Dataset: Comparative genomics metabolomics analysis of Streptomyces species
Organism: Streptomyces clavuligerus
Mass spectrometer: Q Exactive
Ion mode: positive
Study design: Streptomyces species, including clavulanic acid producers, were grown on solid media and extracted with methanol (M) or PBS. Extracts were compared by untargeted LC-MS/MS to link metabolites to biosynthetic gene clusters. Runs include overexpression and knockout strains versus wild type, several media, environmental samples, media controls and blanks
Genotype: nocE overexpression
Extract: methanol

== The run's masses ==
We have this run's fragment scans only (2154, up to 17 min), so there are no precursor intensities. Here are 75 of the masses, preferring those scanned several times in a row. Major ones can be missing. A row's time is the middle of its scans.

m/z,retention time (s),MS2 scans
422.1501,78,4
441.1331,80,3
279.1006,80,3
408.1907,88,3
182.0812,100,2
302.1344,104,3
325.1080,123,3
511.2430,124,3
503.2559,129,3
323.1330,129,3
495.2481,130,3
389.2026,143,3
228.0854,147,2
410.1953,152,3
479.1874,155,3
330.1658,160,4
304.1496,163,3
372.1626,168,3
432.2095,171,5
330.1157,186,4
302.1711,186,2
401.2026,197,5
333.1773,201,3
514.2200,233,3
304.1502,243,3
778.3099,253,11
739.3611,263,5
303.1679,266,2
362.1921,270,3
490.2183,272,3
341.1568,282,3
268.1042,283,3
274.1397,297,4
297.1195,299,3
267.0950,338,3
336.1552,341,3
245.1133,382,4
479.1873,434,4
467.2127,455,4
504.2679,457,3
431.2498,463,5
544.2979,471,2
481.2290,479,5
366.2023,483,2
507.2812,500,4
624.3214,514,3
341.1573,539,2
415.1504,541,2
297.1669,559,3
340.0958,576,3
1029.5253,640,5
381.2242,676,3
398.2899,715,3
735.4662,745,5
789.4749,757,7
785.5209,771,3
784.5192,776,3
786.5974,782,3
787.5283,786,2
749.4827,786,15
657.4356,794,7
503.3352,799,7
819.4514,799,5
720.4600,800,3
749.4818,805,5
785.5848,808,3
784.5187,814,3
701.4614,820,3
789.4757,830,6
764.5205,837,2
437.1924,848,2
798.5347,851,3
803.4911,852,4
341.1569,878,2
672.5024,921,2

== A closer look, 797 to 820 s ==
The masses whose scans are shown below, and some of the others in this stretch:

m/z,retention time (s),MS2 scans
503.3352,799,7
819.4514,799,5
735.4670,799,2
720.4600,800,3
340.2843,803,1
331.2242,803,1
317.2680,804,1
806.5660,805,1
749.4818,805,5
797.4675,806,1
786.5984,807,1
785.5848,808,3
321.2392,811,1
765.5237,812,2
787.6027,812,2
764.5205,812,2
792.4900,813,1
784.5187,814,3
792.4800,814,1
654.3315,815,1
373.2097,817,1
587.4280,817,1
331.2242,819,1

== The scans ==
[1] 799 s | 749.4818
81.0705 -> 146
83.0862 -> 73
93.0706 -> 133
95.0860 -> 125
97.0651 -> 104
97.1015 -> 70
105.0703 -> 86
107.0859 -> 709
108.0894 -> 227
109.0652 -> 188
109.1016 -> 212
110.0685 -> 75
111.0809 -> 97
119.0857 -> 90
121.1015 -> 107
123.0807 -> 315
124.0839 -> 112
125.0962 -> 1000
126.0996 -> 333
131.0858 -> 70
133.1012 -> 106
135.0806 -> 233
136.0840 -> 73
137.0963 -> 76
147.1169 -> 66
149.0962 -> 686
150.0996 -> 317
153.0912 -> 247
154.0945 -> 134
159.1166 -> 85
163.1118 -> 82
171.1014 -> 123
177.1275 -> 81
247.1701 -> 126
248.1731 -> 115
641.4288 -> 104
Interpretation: Ion formula probably C42H69O11+. A better scan would help confirm this.
Peak assignments: 81.0705 C6H9+ | 83.0862 C6H11+ | 93.0706 C7H9+ | 95.0860 C7H11+ | 97.0651 C6H9O+ | 97.1015 C7H13+ | 105.0703 C8H9+ | 107.0859 C8H11+ | 109.0652 C7H9O+ | 109.1016 C8H13+ | 111.0809 C7H11O+ | 119.0857 C9H11+ | 121.1015 C9H13+ | 123.0807 C8H11O+ | 125.0962 C8H13O+ | 131.0858 C10H11+ | 133.1012 C10H13+ | 135.0806 C9H11O+ | 137.0963 C9H13O+ | 147.1169 C11H15+ | 149.0962 C10H13O+ | 153.0912 C9H13O2+ | 159.1166 C12H15+ | 163.1118 C11H15O+ | 171.1014 C9H15O3+ | 177.1275 C12H17O+ | 247.1701 C16H23O2+ | 641.4288 C35H61O10+ (loss of C7H8O)

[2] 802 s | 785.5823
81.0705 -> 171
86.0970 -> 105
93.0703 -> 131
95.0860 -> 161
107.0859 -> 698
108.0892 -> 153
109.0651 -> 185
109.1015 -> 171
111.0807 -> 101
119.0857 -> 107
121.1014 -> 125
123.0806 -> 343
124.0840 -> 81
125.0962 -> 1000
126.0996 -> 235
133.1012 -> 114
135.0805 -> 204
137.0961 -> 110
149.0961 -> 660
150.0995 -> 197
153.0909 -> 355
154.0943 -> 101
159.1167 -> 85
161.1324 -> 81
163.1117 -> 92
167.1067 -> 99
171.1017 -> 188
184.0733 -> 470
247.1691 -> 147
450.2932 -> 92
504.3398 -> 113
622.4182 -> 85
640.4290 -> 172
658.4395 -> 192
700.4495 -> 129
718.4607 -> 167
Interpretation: By mass alone: 171.1017 C9H15O3+, 163.1117 C11H15O+, 161.1324 C12H17+, 159.1167 C12H15+, 149.0961 C10H13O+, 137.0961 C9H13O+, 135.0805 C9H11O+, 133.1012 C10H13+, 125.0962 C8H13O+, 123.0806 C8H11O+, 121.1014 C9H13+, 119.0857 C9H11+, 111.0807 C7H11O+, 109.1015 C8H13+, 109.0651 C7H9O+, 107.0859 C8H11+, 95.0860 C7H11+, 93.0703 C7H9+, 86.0970 C5H12N+, 81.0705 C6H9+.

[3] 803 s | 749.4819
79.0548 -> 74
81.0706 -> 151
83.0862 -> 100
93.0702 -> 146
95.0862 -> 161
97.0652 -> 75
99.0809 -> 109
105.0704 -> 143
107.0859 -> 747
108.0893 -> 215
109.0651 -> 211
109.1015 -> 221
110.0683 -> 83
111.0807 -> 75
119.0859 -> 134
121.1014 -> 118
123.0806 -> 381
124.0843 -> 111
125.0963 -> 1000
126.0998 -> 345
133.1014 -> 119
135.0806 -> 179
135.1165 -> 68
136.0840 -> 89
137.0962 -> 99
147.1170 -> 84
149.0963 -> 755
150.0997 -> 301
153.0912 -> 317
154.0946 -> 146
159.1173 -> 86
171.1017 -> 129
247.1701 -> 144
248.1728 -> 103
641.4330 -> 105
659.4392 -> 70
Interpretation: Ion formula probably C42H69O11+. A better scan would help confirm this.
Peak assignments: 79.0548 C6H7+ | 81.0706 C6H9+ | 83.0862 C6H11+ | 93.0702 C7H9+ | 95.0862 C7H11+ | 97.0652 C6H9O+ | 99.0809 C6H11O+ | 105.0704 C8H9+ | 107.0859 C8H11+ | 109.0651 C7H9O+ | 109.1015 C8H13+ | 111.0807 C7H11O+ | 119.0859 C9H11+ | 121.1014 C9H13+ | 123.0806 C8H11O+ | 125.0963 C8H13O+ | 133.1014 C10H13+ | 135.0806 C9H11O+ | 135.1165 C10H15+ | 137.0962 C9H13O+ | 147.1170 C11H15+ | 149.0963 C10H13O+ | 153.0912 C9H13O2+ | 159.1173 C12H15+ | 171.1017 C9H15O3+ | 247.1701 C16H23O2+ | 659.4392 C35H63O11+ (loss of C7H6)

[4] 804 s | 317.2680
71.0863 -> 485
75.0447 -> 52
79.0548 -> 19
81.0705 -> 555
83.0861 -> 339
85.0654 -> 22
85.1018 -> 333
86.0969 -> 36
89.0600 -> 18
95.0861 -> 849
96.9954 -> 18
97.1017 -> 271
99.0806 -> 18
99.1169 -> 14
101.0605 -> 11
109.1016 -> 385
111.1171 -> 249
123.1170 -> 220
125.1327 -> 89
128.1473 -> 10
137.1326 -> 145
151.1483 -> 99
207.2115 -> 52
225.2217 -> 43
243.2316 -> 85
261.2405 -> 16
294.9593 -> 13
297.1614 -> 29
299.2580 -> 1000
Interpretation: Lipid MG 15:0 (C18H36O4, [M+H]+); chains and positions are not fixed.
Peak assignments: 71.0863 C5H11+ | 75.0447 C3H7O2+ | 81.0705 C6H9+ | 83.0861 C6H11+ | 85.1018 C6H13+ | 95.0861 C7H11+ | 97.1017 C7H13+ | 109.1016 C8H13+ | 111.1171 C8H15+ | 123.1170 C9H15+ | 125.1327 C9H17+ (loss of C9H20O4) | 137.1326 C10H17+ | 151.1483 C11H19+ | 207.2115 C15H27+ | 225.2217 C15H29O+ (loss of C3H8O3) | 243.2316 C15H31O2+ (loss of C3H6O2) | 299.2580 C18H35O3+ (loss of H2O)

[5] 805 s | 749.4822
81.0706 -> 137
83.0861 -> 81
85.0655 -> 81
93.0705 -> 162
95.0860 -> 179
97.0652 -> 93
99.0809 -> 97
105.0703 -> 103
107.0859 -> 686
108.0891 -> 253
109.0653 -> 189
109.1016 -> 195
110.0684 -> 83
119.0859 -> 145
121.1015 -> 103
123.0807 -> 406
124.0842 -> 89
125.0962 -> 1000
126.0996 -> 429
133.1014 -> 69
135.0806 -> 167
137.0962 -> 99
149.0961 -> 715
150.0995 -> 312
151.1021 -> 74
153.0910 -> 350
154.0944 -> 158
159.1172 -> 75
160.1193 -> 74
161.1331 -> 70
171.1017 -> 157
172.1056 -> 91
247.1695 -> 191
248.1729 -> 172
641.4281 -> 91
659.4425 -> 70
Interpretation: Ion formula C42H69O11+; adduct and structure open. A better scan would help confirm this.
Peak assignments: 81.0706 C6H9+ | 83.0861 C6H11+ | 85.0655 C5H9O+ | 93.0705 C7H9+ | 95.0860 C7H11+ | 97.0652 C6H9O+ | 99.0809 C6H11O+ | 105.0703 C8H9+ | 107.0859 C8H11+ | 109.0653 C7H9O+ | 109.1016 C8H13+ | 119.0859 C9H11+ | 121.1015 C9H13+ | 123.0807 C8H11O+ | 125.0962 C8H13O+ | 133.1014 C10H13+ | 135.0806 C9H11O+ | 137.0962 C9H13O+ | 149.0961 C10H13O+ | 153.0910 C9H13O2+ | 159.1172 C12H15+ | 161.1331 C12H17+ | 171.1017 C9H15O3+ | 247.1695 C16H23O2+ | 641.4281 C35H61O10+ (loss of C7H8O)

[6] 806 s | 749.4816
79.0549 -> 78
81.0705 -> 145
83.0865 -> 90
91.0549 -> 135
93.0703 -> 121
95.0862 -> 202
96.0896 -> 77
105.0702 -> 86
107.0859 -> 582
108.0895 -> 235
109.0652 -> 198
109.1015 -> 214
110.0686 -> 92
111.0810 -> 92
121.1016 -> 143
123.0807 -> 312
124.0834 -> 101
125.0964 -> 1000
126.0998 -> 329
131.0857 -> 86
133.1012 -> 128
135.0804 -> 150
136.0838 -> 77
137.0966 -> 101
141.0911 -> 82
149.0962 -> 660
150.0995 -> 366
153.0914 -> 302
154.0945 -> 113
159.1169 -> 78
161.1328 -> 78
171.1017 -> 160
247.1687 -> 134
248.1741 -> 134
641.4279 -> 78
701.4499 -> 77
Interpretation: Ion formula probably C42H69O11+. A better scan would help confirm this.
Peak assignments: 79.0549 C6H7+ | 81.0705 C6H9+ | 83.0865 C6H11+ | 91.0549 C7H7+ | 93.0703 C7H9+ | 95.0862 C7H11+ | 105.0702 C8H9+ | 107.0859 C8H11+ | 109.0652 C7H9O+ | 109.1015 C8H13+ | 111.0810 C7H11O+ | 121.1016 C9H13+ | 123.0807 C8H11O+ | 125.0964 C8H13O+ | 131.0857 C10H11+ | 133.1012 C10H13+ | 135.0804 C9H11O+ | 137.0966 C9H13O+ | 141.0911 C8H13O2+ | 149.0962 C10H13O+ | 153.0914 C9H13O2+ | 159.1169 C12H15+ | 161.1328 C12H17+ | 171.1017 C9H15O3+ | 641.4279 C35H61O10+ (loss of C7H8O)

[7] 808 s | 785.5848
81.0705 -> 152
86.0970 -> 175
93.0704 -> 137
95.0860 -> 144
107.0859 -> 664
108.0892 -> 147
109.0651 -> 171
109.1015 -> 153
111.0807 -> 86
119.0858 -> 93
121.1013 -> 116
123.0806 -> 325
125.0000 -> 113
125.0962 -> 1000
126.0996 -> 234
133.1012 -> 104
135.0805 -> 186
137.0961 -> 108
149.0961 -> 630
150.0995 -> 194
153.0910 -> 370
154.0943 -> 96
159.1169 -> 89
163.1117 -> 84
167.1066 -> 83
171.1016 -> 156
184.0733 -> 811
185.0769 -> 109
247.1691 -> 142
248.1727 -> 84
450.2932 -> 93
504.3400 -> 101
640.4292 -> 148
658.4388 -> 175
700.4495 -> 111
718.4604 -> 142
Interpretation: By mass alone: 171.1016 C9H15O3+, 163.1117 C11H15O+, 159.1169 C12H15+, 149.0961 C10H13O+, 137.0961 C9H13O+, 135.0805 C9H11O+, 133.1012 C10H13+, 125.0962 C8H13O+, 123.0806 C8H11O+, 121.1013 C9H13+, 119.0858 C9H11+, 111.0807 C7H11O+, 109.1015 C8H13+, 109.0651 C7H9O+, 107.0859 C8H11+, 95.0860 C7H11+, 93.0704 C7H9+, 86.0970 C5H12N+, 81.0705 C6H9+.

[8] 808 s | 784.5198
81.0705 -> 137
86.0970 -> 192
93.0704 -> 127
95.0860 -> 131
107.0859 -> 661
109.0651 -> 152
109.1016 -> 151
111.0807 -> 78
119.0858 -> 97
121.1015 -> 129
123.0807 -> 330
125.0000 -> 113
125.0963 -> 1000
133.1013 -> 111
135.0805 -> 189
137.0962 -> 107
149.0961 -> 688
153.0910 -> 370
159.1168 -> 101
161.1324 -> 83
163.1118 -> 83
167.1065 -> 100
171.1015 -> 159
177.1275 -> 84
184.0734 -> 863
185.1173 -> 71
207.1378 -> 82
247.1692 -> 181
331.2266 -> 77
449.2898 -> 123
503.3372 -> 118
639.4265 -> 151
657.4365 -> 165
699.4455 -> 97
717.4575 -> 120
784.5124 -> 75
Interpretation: By mass alone: 171.1015 C9H15O3+, 163.1118 C11H15O+, 161.1324 C12H17+, 159.1168 C12H15+, 149.0961 C10H13O+, 137.0962 C9H13O+, 135.0805 C9H11O+, 133.1013 C10H13+, 125.0963 C8H13O+, 123.0807 C8H11O+, 121.1015 C9H13+, 119.0858 C9H11+, 111.0807 C7H11O+, 109.1016 C8H13+, 109.0651 C7H9O+, 107.0859 C8H11+, 95.0860 C7H11+, 93.0704 C7H9+, 86.0970 C5H12N+, 81.0705 C6H9+.

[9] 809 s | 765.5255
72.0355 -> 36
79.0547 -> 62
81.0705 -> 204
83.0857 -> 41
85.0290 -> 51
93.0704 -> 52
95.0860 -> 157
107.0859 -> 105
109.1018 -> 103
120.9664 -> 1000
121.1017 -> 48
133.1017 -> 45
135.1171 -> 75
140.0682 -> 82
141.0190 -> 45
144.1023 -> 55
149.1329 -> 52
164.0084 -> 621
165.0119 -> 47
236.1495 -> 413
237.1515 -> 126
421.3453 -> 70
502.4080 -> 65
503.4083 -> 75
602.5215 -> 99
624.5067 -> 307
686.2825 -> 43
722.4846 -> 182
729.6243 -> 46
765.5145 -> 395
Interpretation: Ion formula probably C41H76NNaO8P+. What was isolated is the M+1 isotope of that ion.

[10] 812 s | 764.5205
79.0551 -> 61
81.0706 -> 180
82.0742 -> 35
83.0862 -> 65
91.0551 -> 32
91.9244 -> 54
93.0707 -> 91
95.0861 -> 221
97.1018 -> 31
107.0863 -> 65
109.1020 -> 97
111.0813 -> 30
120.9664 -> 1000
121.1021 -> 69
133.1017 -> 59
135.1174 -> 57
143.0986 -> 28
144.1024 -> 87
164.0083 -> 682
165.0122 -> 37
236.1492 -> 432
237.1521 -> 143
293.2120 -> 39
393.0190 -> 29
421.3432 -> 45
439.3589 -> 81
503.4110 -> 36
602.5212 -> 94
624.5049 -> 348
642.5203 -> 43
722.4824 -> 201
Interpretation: Ion formula C41H76NNaO8P+; adduct and structure open.

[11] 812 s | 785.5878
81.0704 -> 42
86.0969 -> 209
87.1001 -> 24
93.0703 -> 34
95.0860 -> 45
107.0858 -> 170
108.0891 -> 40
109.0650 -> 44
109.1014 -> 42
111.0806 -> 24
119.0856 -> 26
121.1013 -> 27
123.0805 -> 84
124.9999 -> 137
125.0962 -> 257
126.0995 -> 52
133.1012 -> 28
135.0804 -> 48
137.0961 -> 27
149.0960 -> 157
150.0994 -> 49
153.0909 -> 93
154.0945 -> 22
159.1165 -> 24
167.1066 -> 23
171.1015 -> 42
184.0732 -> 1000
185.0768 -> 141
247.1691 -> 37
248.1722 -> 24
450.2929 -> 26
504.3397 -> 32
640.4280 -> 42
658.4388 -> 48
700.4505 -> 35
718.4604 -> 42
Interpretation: By mass alone: 149.0960 C10H13O+, 125.0962 C8H13O+, 123.0805 C8H11O+, 107.0858 C8H11+, 86.0969 C5H12N+.

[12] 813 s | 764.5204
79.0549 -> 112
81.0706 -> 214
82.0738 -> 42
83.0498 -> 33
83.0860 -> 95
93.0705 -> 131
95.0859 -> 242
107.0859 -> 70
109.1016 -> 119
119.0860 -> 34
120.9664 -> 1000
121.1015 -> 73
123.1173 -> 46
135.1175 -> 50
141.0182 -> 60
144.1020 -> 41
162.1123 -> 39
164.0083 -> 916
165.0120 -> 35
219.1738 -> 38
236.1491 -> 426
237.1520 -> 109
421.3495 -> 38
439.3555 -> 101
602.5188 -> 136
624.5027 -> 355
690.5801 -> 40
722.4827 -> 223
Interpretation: Ion formula C41H76NNaO8P+; adduct and structure open. Likely class: Glycerophospholipids.
Peak assignments: 79.0549 C6H7+ | 81.0706 C6H9+ | 83.0860 C6H11+ | 93.0705 C7H9+ | 95.0859 C7H11+ | 107.0859 C8H11+ | 109.1016 C8H13+ | 121.1015 C9H13+ | 123.1173 C9H15+ | 135.1175 C10H15+ | 141.0182 C6H5O4+ | 144.1020 C7H14NO2+ | 164.0083 C2H8NNaO4P+ | 236.1491 C10H22NO5+

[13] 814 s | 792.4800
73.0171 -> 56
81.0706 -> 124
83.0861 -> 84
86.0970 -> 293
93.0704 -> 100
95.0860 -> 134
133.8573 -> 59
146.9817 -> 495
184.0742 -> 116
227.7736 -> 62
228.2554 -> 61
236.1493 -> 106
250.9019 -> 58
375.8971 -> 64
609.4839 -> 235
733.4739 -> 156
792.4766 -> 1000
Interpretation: By mass alone: 95.0860 C7H11+, 93.0704 C7H9+, 86.0970 C5H12N+, 83.0861 C6H11+, 81.0706 C6H9+.

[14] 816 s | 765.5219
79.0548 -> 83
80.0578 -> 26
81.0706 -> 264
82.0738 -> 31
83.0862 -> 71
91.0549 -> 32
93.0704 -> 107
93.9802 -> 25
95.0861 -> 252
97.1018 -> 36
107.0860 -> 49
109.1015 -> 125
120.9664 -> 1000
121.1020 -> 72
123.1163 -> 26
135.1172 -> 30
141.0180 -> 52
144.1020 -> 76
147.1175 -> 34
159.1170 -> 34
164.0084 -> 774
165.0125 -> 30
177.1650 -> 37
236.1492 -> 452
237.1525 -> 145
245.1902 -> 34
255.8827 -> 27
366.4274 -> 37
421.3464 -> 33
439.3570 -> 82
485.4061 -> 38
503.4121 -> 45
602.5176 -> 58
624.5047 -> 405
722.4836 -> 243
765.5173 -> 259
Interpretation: Ion formula probably C41H76NNaO8P+. Likely class: Glycerophospholipids. What was isolated is the M+1 isotope of that ion.

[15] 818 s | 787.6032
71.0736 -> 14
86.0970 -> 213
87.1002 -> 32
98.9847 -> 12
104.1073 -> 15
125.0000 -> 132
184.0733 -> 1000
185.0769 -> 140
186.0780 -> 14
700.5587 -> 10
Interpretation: Ion formula probably C44H85NO8P+. Likely class: Glycerophospholipids. What was isolated is the M+1 isotope of that ion.

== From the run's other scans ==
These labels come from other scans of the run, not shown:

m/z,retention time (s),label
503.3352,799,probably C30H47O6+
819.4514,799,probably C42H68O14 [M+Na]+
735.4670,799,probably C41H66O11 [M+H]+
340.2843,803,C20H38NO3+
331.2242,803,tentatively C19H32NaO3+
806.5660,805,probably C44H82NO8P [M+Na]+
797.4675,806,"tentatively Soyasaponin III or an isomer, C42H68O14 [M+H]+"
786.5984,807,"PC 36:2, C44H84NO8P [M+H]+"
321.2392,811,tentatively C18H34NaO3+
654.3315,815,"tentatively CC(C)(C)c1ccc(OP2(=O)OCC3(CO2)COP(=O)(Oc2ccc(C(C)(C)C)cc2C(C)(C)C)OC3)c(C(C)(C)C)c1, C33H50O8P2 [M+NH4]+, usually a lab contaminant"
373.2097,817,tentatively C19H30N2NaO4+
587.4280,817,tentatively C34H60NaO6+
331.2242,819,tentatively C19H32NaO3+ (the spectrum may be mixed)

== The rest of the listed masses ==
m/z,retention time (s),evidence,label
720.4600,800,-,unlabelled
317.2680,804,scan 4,"MG 15:0, C18H36O4 [M+H]+"
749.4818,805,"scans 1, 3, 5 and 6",tentatively C42H69O11+
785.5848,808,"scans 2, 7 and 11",unlabelled
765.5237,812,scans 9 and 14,perhaps an isotope peak of C41H76NNaO8P+
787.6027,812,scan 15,perhaps an isotope peak of C44H85NO8P+
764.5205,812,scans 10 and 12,probably C41H76NNaO8P+
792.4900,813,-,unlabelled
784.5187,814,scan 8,unlabelled
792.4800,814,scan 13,unlabelled